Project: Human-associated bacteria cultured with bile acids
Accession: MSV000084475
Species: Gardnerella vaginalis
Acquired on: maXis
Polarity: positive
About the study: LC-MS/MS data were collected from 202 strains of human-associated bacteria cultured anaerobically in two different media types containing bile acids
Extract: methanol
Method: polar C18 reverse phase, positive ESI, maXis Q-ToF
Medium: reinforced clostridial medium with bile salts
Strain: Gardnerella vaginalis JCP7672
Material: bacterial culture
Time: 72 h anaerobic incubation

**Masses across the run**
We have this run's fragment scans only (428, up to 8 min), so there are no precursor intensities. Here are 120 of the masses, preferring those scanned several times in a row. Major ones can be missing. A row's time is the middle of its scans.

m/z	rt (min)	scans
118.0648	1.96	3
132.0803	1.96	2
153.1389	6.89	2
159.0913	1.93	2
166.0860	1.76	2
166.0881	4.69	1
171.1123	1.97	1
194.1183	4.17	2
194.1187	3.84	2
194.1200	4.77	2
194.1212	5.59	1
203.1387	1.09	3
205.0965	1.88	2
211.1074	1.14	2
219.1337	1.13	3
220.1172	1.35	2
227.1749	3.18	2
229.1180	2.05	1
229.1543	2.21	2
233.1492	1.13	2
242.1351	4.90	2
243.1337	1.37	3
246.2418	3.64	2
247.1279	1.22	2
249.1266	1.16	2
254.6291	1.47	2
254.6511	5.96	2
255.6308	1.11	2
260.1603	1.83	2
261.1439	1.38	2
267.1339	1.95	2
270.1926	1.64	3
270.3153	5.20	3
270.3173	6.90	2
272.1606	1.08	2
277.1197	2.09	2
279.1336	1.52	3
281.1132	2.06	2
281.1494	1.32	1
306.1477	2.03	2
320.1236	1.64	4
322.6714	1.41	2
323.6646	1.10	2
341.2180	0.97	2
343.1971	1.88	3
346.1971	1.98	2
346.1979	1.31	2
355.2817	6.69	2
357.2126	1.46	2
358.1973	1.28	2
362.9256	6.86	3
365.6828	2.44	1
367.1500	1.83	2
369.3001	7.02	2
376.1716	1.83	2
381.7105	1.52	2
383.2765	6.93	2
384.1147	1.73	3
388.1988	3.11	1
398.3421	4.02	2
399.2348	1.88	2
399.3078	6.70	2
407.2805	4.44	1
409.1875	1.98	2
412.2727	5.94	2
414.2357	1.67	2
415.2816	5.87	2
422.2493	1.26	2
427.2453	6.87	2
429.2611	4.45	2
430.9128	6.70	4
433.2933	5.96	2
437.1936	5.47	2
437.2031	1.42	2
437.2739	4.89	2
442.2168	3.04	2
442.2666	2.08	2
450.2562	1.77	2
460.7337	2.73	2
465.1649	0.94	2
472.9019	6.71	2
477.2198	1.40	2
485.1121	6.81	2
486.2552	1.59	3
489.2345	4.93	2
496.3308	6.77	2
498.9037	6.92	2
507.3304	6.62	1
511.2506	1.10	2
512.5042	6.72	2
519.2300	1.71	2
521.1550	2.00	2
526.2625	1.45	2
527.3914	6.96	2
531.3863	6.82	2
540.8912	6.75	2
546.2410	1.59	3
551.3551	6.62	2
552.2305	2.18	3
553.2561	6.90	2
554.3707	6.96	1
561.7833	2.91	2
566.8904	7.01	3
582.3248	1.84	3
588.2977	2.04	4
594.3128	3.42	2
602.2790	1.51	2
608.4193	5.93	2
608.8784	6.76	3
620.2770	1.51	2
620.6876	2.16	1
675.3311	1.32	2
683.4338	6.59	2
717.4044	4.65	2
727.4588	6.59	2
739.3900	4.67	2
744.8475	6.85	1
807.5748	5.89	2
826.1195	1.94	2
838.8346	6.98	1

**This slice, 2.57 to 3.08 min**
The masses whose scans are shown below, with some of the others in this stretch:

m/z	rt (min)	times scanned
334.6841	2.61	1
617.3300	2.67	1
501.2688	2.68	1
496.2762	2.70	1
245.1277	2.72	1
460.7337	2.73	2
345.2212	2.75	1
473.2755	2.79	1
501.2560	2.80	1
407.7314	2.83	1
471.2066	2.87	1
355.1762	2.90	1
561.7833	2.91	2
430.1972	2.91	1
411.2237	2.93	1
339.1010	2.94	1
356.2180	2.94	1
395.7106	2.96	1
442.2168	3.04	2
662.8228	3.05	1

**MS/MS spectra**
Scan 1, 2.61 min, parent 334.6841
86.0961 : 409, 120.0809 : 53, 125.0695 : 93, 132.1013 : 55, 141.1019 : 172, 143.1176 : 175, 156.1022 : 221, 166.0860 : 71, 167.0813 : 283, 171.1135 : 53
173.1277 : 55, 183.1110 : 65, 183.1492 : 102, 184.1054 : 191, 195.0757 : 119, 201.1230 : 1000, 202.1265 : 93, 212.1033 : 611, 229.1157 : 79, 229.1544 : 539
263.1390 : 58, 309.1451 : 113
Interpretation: By mass alone: 120.0809 C8H10N+, 86.0961 C5H12N+. Commonly read as 86.0961 (leucine or isoleucine immonium), though other structures fit. No confident formula. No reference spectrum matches.

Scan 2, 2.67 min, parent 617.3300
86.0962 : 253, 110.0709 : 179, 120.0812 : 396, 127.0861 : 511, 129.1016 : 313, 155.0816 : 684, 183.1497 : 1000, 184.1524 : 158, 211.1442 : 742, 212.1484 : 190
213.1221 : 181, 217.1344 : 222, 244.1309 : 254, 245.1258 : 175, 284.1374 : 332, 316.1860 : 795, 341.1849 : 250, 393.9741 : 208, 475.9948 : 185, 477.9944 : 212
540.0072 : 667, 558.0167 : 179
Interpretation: C30H45N6O8+; most likely C30H44N6O8 as [M+H]+. No structure assigned. Estimated probability 0.79. Likely class: Polypeptides.
Peak formulas, by exact mass: 86.0962 C5H12N+; 110.0709 C5H8N3+; 120.0812 C8H10N+; 127.0861 C6H11N2O+; 129.1016 C6H13N2O+; 155.0816 C7H11N2O2+; 183.1497 C10H19N2O+; 211.1442 C11H19N2O2+; 217.1344 C13H17N2O+; 316.1860 C14H26N3O5+; 341.1849 C20H25N2O3+
Chance of each structure for C30H44N6O8 [M+H]+: CCC(C)C(NC(=O)C1CCCN1C(=O)C(Cc1ccccc1)NC(=O)C1CCCN1C(=O)CN)C(=O)NC(CO)C(=O)O (in silico), p=0.08; CC(C)CC(NC(=O)C1CCCN1C(=O)C(Cc1ccccc1)NC(=O)C1CCCN1C(=O)CN)C(=O)NC(CO)C(=O)O (in silico), p=0.05; something else, p=0.87

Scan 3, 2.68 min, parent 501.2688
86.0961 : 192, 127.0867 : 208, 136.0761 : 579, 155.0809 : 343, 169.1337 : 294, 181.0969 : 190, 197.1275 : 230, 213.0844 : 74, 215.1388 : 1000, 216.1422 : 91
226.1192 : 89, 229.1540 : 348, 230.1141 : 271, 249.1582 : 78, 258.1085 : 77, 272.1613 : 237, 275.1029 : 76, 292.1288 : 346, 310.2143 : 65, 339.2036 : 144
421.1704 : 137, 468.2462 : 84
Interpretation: By mass alone: 136.0761 C8H10NO+, 86.0961 C5H12N+. Commonly read as 136.0761 (tyrosine immonium), 86.0961 (leucine or isoleucine immonium), though other structures fit. No confident formula. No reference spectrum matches.

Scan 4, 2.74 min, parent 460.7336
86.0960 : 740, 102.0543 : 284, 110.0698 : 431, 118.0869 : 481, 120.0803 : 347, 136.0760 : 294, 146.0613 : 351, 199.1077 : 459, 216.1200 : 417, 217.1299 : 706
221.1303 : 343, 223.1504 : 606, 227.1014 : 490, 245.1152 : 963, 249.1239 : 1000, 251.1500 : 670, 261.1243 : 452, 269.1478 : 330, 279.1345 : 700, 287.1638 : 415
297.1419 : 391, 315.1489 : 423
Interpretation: By mass alone: 136.0760 C8H10NO+, 120.0803 C8H10N+, 118.0869 C5H12NO2+, 102.0543 C4H8NO2+, 86.0960 C5H12N+. Commonly read as 136.0760 (tyrosine immonium), 120.0803 (phenylalanine immonium), 86.0960 (leucine or isoleucine immonium), though other structures fit. No confident formula. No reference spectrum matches.

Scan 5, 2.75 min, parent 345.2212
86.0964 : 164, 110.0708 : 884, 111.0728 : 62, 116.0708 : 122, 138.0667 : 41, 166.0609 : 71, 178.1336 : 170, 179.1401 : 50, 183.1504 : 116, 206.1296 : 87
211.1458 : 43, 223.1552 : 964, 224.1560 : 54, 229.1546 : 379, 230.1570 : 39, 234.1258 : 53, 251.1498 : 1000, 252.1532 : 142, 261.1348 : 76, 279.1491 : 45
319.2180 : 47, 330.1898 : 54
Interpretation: Probably not a sample metabolite as such: magnesium adduct ion, MgC13H34N2O5Na+. Estimated probability 0.51.

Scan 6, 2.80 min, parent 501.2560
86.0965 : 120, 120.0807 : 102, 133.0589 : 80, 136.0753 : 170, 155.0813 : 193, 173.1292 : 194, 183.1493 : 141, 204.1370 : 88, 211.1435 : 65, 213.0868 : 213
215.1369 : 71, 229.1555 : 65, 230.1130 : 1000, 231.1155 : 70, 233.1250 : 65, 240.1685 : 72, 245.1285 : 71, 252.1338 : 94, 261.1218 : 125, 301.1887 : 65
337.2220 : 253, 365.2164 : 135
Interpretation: By mass alone: 120.0807 C8H10N+, 86.0965 C5H12N+. No confident formula. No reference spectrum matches.

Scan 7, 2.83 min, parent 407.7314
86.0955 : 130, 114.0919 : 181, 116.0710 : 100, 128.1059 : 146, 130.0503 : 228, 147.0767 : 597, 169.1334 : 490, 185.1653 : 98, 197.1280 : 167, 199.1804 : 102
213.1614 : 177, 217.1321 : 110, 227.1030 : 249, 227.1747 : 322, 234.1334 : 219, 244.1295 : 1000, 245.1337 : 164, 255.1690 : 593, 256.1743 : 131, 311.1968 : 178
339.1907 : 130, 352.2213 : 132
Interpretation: By mass alone: 130.0503 C5H8NO3+, 116.0710 C5H10NO2+, 114.0919 C6H12NO+, 86.0955 C5H12N+. No confident formula. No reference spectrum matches.

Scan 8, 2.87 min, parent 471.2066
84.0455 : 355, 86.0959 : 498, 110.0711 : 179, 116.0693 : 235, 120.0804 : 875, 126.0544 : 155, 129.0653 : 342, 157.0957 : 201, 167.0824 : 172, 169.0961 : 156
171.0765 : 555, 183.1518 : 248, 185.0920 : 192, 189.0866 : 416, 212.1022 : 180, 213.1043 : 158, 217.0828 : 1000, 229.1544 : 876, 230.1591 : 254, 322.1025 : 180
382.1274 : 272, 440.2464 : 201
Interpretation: By mass alone: 129.0653 C5H9N2O2+, 120.0804 C8H10N+, 110.0711 C5H8N3+, 86.0959 C5H12N+. Commonly read as 120.0804 (phenylalanine immonium), 110.0711 (histidine immonium), 86.0959 (leucine or isoleucine immonium), though other structures fit. No confident formula. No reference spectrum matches.

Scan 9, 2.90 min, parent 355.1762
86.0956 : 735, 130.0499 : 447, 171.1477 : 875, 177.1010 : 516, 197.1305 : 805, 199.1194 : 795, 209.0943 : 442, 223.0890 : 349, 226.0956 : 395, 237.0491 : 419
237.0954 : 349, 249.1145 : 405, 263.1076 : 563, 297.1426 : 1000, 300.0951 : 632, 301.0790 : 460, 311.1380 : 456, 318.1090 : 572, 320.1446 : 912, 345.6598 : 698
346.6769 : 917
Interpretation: Ion formula probably C19H23N4O3+. This scan alone may not settle the call. Some main peaks are unassigned, so the spectrum may be mixed.

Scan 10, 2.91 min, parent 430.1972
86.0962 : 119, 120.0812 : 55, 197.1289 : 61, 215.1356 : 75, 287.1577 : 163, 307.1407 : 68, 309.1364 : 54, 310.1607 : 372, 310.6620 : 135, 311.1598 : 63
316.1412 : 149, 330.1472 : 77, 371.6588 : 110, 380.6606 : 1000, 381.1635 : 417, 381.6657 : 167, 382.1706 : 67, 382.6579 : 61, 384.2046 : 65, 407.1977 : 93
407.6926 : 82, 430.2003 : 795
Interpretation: By mass alone: 120.0812 C8H10N+, 86.0962 C5H12N+. No confident formula. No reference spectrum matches.

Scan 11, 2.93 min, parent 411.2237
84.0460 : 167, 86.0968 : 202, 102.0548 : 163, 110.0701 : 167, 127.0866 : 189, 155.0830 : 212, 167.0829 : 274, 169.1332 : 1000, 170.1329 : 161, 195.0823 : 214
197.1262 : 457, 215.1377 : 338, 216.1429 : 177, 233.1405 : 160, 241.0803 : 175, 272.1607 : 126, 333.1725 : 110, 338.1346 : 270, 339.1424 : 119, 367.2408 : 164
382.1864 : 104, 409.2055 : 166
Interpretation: Ion formula probably C19H31N4O6+. This scan alone may not settle the call. Estimated probability 0.77.
Peak formulas, by exact mass: 86.0968 C5H12N+; 102.0548 C4H8NO2+; 127.0866 C6H11N2O+; 169.1332 C9H17N2O+; 215.1377 C10H19N2O3+; 233.1405 C12H17N4O+; 272.1607 C12H22N3O4+; 338.1346 C15H20N3O6+ loss of C4H11N; 339.1424 C15H21N3O6+•; 382.1864 C17H26N4O6+•

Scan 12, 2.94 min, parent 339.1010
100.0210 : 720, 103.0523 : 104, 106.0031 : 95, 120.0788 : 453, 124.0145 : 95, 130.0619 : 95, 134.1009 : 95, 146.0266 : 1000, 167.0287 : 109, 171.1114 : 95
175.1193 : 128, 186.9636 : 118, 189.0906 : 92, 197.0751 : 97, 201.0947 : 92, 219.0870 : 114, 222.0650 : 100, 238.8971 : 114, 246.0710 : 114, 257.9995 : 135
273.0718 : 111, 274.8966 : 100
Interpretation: Ion formula probably C15H19N2O5S+. Estimated probability 0.67.
Peak formulas, by exact mass: 100.0210 C4H6NS+; 146.0266 C5H8NO2S+; 189.0906 C12H13O2+; 197.0751 C9H13N2OS+; 246.0710 C14H14O2S+•

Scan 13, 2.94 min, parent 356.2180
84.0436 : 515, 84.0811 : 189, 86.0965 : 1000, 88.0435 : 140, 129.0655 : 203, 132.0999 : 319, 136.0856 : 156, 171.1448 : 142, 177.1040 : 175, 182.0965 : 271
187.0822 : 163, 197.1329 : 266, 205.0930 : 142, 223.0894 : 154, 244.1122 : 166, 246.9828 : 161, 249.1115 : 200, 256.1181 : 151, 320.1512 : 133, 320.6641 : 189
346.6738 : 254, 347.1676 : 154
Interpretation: Ion formula probably C17H30N3O5+.

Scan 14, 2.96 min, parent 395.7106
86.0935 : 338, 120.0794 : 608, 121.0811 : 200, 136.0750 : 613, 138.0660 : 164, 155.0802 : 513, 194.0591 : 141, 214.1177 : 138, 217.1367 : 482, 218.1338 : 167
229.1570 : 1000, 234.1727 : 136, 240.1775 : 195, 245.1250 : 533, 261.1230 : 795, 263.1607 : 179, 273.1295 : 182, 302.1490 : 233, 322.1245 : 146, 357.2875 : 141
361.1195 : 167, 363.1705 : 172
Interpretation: By mass alone: 138.0660 C6H8N3O+. No confident formula. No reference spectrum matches.

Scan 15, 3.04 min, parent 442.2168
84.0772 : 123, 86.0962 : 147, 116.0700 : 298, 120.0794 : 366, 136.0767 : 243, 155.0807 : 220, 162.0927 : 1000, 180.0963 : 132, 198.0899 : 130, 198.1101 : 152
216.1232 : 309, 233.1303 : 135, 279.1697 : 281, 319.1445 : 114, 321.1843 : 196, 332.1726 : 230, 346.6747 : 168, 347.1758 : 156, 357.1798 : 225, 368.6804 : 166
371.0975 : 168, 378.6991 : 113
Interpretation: By mass alone: 116.0700 C5H10NO2+, 86.0962 C5H12N+. No confident formula. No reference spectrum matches.

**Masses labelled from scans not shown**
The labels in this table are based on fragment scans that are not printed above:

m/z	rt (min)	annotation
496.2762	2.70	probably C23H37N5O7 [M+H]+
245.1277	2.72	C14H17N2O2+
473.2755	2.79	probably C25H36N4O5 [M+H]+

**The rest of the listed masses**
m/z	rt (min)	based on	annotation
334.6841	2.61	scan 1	not assigned
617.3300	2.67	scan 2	probably C30H44N6O8 [M+H]+
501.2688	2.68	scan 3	not assigned
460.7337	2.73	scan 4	not assigned
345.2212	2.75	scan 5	probably a magnesium adduct ion
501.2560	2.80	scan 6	not assigned
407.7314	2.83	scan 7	not assigned
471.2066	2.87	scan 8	not assigned
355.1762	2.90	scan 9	tentatively C19H23N4O3+ (the spectrum may be mixed)
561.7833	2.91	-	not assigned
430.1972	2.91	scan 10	not assigned
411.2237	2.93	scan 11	tentatively C19H31N4O6+
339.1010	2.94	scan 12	tentatively C15H19N2O5S+
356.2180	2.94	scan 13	tentatively C17H30N3O5+
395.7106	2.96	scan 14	not assigned
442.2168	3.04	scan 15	not assigned
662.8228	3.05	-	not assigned